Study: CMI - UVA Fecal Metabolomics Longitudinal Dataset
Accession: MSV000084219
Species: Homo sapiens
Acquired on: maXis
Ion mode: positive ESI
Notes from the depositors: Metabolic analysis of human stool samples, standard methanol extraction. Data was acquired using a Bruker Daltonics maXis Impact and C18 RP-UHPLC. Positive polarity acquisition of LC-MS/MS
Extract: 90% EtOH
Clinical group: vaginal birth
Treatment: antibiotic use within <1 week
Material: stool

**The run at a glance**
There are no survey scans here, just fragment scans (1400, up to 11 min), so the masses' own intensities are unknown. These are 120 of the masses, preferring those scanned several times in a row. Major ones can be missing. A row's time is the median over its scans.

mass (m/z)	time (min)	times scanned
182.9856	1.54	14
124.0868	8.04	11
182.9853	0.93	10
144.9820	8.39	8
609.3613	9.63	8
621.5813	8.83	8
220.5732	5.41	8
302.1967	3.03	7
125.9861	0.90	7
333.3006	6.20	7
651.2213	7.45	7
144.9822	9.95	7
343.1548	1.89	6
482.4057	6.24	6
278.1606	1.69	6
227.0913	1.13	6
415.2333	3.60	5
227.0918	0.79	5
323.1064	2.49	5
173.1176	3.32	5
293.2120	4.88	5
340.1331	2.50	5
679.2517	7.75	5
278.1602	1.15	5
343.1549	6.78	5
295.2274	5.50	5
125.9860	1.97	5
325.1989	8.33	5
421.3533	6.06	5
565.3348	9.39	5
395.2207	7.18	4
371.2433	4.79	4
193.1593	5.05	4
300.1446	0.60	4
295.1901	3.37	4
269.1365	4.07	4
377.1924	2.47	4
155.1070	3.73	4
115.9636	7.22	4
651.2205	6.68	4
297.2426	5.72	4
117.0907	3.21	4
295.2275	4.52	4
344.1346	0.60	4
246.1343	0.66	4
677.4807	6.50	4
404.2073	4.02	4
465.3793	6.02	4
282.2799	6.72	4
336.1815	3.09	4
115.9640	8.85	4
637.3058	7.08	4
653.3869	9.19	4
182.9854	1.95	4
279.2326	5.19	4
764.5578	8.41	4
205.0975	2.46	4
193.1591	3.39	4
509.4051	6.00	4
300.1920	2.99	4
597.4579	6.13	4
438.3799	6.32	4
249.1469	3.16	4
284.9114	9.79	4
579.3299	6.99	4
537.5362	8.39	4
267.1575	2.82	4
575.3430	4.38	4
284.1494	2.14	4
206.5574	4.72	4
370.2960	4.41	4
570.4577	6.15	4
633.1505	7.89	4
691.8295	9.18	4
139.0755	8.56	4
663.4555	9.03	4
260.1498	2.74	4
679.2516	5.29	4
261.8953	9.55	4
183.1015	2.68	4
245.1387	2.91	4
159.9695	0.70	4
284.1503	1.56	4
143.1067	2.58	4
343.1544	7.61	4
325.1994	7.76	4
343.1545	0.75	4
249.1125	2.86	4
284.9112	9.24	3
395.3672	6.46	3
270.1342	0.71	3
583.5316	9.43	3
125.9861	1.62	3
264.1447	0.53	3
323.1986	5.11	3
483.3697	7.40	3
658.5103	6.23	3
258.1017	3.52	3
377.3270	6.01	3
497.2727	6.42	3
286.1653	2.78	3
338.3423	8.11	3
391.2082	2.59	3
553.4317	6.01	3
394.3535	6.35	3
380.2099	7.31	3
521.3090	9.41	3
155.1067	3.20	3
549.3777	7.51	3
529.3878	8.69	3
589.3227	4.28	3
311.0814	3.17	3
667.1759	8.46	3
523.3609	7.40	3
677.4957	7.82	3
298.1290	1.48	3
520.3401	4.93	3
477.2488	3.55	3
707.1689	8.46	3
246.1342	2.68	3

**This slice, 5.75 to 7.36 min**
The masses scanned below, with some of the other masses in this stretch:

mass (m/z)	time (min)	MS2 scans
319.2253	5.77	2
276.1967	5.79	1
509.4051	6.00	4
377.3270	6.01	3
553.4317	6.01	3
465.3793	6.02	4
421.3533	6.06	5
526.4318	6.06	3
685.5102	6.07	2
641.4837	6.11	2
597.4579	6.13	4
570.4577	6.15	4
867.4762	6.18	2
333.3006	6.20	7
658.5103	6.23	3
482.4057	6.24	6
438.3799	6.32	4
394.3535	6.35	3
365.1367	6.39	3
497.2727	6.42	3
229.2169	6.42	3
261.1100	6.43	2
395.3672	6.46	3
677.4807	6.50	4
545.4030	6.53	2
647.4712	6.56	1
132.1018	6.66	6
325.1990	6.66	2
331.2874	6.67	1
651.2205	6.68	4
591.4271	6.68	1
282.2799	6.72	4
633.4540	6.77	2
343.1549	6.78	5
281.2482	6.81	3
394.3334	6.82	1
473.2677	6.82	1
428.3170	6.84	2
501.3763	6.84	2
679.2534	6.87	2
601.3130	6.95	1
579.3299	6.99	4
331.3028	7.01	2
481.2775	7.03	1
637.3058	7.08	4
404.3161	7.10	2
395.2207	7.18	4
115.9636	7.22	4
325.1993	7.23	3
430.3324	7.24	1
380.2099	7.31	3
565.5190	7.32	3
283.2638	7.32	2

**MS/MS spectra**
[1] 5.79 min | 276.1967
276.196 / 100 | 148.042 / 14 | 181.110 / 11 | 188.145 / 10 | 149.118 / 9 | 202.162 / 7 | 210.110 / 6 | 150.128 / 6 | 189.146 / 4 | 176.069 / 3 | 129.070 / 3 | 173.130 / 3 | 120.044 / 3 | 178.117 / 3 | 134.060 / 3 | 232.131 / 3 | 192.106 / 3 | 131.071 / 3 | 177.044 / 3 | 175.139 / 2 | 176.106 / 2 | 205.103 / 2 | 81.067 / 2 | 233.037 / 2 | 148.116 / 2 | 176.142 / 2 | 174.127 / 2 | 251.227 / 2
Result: Best ion formula, uncertain: C17H26NO2+.

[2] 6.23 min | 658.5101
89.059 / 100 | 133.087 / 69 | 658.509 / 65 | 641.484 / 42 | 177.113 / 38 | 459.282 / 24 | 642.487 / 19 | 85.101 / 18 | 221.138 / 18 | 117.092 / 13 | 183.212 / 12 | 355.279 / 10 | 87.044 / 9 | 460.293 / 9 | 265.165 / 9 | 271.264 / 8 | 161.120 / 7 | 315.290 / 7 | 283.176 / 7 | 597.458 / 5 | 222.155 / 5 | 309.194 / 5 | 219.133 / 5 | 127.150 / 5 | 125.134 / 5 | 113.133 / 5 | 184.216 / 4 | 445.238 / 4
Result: [M+NH4]+ of C33H68O11; a weak lead is C13-Alcohol-10-ethoxylate, CCCCCCCCCCCCCOCCOCCOCCOCCOCCOCCOCCOCCOCCOCCO or something close to it.
Peak formulas, by exact mass: 85.101 = C6H13+; 87.044 = C4H7O2+; 89.059 = C4H9O2+; 113.133 = C8H17+; 117.092 = C6H13O2+; 133.087 = C6H13O3+; 221.138 = C10H21O5+; 265.165 = C12H25O6+; 271.264 = C17H35O2+; 283.176 = C12H27O7+; 315.290 = C19H39O3+; 597.458 = C31H65O10+ loss of C2H7NO; 641.484 = C33H69O11+ loss of NH3; 658.509 = C33H72NO11+ (precursor)
Structure candidates for C33H68O11 [M+NH4]+, most likely first: C13-Alcohol-10-ethoxylate, CCCCCCCCCCCCCOCCOCCOCCOCCOCCOCCOCCOCCOCCOCCO (0.40); CC(C)CCCCCCCCCCOCCOCCOCCOCCOCCOCCOCCOCCOCCOCCO (0.07); not listed (0.53)

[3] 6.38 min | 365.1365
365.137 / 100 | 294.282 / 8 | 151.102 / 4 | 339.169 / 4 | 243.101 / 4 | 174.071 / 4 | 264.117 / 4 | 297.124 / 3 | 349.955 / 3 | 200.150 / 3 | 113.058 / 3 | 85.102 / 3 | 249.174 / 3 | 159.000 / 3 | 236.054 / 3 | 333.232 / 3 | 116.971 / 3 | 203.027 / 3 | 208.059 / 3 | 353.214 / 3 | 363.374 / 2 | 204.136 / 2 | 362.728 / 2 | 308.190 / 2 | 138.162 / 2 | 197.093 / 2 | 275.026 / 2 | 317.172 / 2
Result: The ion is C20H22NaO5+. This ion alone may not settle the call.

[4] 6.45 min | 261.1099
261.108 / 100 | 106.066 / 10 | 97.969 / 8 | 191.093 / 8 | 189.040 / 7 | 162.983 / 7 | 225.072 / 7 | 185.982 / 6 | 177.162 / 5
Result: Best ion formula, uncertain: C13H18NaO4+. This scan alone may not settle the call.

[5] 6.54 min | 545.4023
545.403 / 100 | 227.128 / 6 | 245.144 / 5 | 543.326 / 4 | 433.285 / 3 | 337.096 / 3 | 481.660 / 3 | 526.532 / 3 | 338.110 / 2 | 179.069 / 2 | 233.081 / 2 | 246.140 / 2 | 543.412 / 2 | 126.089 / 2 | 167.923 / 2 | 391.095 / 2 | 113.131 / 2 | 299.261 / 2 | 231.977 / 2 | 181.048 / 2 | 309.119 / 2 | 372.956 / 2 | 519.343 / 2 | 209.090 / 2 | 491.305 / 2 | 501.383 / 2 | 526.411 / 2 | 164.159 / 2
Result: Unknown.

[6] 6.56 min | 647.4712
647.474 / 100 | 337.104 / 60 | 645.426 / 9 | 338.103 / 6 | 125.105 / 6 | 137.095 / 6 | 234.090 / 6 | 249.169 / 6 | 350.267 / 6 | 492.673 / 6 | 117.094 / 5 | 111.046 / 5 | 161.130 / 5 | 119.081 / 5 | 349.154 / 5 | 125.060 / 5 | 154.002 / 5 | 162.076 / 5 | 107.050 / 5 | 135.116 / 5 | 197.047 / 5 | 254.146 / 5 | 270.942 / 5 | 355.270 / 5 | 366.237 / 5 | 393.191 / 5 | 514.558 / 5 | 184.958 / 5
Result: Fragments with one fitting formula: 135.116 C10H15+, 107.050 C7H7O+.

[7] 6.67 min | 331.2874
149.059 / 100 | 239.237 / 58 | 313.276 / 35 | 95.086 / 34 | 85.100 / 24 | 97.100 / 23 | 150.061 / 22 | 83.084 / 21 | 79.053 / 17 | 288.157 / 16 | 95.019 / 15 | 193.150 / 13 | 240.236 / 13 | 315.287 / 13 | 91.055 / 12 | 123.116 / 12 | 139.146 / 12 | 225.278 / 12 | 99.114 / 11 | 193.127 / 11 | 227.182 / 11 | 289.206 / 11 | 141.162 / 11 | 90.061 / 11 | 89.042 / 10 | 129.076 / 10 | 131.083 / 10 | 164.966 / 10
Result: Losses from the precursor: H2O to 313.276. Fragments with one fitting formula: 123.116 C9H15+, 97.100 C7H13+, 95.086 C7H11+, 91.055 C7H7+, 85.100 C6H13+, 79.053 C6H7+.

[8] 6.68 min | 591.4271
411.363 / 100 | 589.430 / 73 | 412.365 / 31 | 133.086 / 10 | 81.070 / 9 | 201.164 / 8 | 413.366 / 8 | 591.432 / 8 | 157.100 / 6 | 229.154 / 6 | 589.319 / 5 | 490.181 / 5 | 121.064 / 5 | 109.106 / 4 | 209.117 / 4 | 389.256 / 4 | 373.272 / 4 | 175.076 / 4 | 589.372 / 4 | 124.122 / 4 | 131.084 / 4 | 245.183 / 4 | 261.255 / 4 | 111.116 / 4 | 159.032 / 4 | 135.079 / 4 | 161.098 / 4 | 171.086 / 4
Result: Best ion formula, uncertain: C35H59O7+.

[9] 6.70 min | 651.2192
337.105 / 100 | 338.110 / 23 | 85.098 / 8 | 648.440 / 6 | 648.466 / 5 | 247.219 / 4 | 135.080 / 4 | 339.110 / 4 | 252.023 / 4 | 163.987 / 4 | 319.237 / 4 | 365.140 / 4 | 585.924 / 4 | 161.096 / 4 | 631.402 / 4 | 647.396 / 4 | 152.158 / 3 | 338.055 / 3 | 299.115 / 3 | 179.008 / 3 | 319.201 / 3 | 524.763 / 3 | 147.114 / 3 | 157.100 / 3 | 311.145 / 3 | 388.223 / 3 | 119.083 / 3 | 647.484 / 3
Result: The ion is C36H36NaO10+. This scan alone may not settle the call.
Peak formulas, by exact mass: 135.080 = C9H11O+

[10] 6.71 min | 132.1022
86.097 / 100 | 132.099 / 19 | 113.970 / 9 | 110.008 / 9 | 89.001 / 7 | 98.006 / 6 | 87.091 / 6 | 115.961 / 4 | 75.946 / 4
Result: Likely formula C6H13NO2 ([M+H]+, ion C6H14NO2+).
Peak formulas, by exact mass: 86.097 = C5H12N+ loss of CH2O2
Structure candidates for C6H13NO2 [M+H]+, most likely first: Isoleucine, CCC(C)C(N)C(=O)O (0.19); Leucine, CC(C)CC(N)C(=O)O (0.05); not listed (0.76)

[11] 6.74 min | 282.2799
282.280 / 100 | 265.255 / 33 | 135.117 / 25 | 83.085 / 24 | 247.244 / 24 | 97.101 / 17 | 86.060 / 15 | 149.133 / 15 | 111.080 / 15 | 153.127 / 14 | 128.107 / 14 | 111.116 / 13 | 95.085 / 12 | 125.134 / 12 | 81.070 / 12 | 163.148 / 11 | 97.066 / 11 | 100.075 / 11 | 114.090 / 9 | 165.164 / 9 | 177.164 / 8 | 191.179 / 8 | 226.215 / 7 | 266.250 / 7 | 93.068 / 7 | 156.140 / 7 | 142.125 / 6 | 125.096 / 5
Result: The ion is C18H36NO+.
Peak formulas, by exact mass: 81.070 = C6H9+; 83.085 = C6H11+; 86.060 = C4H8NO+; 95.085 = C7H11+; 97.101 = C7H13+; 100.075 = C5H10NO+; 111.080 = C7H11O+; 111.116 = C8H15+; 114.090 = C6H12NO+; 125.096 = C8H13O+; 128.107 = C7H14NO+; 135.117 = C10H15+; 149.133 = C11H17+; 153.127 = C10H17O+; 165.164 = C12H21+; 226.215 = C14H28NO+ loss of C4H8; 282.280 = C18H36NO+ (precursor)

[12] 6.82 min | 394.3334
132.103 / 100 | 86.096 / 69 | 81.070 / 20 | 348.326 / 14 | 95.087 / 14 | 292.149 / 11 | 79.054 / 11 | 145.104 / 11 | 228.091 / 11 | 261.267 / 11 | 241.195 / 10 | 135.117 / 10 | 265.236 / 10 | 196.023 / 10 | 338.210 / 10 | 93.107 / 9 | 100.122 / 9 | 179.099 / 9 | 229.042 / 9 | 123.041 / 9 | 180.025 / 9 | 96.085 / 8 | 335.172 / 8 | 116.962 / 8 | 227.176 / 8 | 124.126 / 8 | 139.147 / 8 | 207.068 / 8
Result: A weak lead: FA 18:2 amide of leucine, C24H43NO3, [M+H]+.
Peak formulas, by exact mass: 79.054 = C6H7+; 81.070 = C6H9+; 86.096 = C5H12N+; 132.103 = C6H14NO2+; 135.117 = C10H15+; 139.147 = C10H19+; 348.326 = C23H42NO+ loss of CH2O2

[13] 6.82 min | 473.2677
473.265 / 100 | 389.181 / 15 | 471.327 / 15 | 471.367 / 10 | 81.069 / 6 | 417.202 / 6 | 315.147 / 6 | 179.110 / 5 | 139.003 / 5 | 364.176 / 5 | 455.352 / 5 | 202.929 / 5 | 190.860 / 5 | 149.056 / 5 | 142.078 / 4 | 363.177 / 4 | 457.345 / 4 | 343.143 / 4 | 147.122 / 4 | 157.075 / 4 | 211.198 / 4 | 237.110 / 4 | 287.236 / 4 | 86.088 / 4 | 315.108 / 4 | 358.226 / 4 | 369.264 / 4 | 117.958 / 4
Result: Losses from the precursor: C4H8 to 417.202. Fragments with one fitting formula: 157.075 C10H9N2+, 81.069 C6H9+.

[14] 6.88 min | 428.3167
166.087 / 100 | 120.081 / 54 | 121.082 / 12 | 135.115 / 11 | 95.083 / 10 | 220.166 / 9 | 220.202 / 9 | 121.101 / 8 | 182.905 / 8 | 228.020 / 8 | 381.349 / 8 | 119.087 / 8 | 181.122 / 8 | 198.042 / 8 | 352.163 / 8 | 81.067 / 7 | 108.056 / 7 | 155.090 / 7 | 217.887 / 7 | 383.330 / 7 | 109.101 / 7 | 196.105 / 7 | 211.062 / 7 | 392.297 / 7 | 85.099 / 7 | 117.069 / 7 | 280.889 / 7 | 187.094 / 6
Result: Likely formula C27H41NO3 ([M+H]+, ion C27H42NO3+).

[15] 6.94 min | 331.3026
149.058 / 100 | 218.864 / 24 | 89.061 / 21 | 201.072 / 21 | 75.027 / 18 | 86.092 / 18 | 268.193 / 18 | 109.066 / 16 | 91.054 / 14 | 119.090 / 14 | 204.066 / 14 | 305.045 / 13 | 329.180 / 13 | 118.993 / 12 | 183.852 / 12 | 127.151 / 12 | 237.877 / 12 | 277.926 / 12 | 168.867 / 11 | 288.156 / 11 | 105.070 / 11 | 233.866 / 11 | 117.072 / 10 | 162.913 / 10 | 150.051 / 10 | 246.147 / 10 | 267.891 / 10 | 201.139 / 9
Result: Fragments with one fitting formula: 105.070 C8H9+, 91.054 C7H7+.

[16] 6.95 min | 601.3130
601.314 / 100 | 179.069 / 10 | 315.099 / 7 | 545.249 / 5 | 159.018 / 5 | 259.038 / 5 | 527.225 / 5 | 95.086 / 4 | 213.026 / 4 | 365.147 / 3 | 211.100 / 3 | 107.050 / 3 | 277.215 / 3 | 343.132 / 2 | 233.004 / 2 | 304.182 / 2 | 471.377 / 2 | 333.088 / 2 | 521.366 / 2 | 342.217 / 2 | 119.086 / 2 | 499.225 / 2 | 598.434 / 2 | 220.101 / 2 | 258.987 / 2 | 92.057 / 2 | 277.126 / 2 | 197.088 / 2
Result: Losses from the precursor: C4H8 to 545.249. Fragments with one fitting formula: 119.086 C9H11+, 95.086 C7H11+.

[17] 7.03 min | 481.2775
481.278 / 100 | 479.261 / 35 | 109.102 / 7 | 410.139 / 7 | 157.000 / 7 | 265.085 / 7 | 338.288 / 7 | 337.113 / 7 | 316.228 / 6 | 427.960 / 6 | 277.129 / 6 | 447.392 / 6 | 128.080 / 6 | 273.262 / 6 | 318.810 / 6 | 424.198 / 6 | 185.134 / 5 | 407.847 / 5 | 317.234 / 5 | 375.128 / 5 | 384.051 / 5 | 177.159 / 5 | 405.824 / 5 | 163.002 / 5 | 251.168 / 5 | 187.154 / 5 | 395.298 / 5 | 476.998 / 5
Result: Fragments with one fitting formula: 109.102 C8H13+.

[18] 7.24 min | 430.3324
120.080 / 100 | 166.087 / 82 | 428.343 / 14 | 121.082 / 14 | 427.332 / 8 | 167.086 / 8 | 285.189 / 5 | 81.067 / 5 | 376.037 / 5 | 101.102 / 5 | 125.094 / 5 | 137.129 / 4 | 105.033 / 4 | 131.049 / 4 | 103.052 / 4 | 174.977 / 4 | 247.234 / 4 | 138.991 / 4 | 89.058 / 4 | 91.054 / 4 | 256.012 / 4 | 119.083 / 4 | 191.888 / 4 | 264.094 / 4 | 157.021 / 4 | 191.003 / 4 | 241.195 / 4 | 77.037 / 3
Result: A weak lead: FA 18:1 amide of phenylalanine, C27H43NO3, [M+H]+.
Peak formulas, by exact mass: 105.033 = C7H5O+; 120.080 = C8H10N+; 131.049 = C9H7O+; 166.087 = C9H12NO2+; 167.086 = C13H11+

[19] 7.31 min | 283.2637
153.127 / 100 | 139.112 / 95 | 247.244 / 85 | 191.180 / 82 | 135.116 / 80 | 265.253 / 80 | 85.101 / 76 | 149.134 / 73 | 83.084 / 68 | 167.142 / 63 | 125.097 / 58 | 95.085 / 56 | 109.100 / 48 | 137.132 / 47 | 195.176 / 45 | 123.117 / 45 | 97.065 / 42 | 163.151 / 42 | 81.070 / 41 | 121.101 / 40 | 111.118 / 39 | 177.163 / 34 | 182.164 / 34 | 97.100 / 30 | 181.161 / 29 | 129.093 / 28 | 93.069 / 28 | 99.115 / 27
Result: The ion is C18H35O2+.

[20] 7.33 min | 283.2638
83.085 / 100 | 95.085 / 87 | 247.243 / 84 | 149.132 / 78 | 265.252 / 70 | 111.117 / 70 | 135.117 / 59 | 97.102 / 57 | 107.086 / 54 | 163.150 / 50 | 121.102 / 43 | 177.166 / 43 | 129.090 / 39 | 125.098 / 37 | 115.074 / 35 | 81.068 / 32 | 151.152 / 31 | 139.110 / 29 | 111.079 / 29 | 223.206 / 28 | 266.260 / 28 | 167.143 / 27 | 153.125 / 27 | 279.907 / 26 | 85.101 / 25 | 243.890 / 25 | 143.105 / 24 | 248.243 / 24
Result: The ion is C18H35O2+.
Peak formulas, by exact mass: 83.085 = C6H11+; 85.101 = C6H13+; 95.085 = C7H11+; 97.102 = C7H13+; 107.086 = C8H11+; 111.079 = C7H11O+; 111.117 = C8H15+; 129.090 = C7H13O2+; 135.117 = C10H15+; 139.110 = C9H15O+; 149.132 = C11H17+; 167.143 = C11H19O+; 223.206 = C15H27O+ loss of C3H8O; 265.252 = C18H33O+ loss of H2O

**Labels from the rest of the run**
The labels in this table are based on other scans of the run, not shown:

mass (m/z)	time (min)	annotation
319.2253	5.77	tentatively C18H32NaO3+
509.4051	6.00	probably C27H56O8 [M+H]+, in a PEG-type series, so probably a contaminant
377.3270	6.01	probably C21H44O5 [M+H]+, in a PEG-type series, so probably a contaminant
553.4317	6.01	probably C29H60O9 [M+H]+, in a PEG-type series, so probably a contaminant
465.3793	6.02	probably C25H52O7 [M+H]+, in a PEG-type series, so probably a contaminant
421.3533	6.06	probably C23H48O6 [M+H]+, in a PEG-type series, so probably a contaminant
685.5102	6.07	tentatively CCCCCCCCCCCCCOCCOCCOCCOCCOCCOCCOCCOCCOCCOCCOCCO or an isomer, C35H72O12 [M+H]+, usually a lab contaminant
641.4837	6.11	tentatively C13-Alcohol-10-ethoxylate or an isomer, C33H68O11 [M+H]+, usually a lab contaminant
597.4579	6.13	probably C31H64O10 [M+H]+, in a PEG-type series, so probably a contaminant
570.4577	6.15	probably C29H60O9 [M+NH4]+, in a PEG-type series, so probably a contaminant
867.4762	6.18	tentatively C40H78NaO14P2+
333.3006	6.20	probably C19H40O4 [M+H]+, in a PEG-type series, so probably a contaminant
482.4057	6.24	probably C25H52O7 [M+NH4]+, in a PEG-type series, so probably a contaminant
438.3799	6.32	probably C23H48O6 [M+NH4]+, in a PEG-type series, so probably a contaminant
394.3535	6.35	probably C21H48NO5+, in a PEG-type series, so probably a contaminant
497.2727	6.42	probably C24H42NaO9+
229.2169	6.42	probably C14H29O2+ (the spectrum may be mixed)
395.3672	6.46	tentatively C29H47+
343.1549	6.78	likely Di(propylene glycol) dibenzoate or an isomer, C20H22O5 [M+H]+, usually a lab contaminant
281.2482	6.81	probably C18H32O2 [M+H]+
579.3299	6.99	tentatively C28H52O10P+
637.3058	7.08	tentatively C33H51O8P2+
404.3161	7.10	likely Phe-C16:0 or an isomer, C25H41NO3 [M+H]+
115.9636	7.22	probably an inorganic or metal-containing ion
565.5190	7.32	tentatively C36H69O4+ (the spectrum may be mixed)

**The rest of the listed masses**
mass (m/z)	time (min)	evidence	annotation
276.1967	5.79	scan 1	tentatively C17H26NO2+
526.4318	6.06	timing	probably [M+NH4]+ of the molecule that gives 509.4051 (C27H56O8), in a PEG-type series, so probably a contaminant
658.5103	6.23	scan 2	tentatively C13-Alcohol-10-ethoxylate or an isomer, C33H68O11 [M+NH4]+, usually a lab contaminant
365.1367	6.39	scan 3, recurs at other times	probably C20H22NaO5+ (perhaps background, or a peak's tail)
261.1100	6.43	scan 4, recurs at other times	tentatively C13H18NaO4+ (perhaps background, or a peak's tail)
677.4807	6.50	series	likely a PEG-type polymer or detergent, one of a series 44.026 Da apart in neutral mass
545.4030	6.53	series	likely a PEG-type polymer or detergent, one of a series 44.026 Da apart in neutral mass
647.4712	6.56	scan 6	not assigned
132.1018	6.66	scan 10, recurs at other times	probably C6H13NO2 [M+H]+ (perhaps background, or a peak's tail)
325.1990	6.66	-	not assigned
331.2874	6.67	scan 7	not assigned
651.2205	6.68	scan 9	probably C36H36NaO10+
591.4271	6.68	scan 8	tentatively C35H59O7+
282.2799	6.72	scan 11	C18H36NO+
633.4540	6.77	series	likely a PEG-type polymer or detergent, one of a series 44.026 Da apart in neutral mass
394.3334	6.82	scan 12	tentatively FA 18:2 amide of leucine, C24H43NO3 [M+H]+
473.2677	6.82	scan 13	not assigned
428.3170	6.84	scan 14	probably C27H41NO3 [M+H]+
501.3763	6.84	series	likely a PEG-type polymer or detergent, one of a series 44.026 Da apart in neutral mass
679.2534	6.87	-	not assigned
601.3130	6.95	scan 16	not assigned
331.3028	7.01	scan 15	not assigned
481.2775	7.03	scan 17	not assigned
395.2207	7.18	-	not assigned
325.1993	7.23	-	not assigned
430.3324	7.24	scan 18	tentatively FA 18:1 amide of phenylalanine, C27H43NO3 [M+H]+
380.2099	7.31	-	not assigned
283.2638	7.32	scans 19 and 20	probably C18H35O2+

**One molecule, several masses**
- At 6.00 min, 2 masses probably come from one molecule, C27H56O8, in a PEG-type series, so probably a contaminant: 509.4051 [M+H]+ and 526.4318 [M+NH4]+.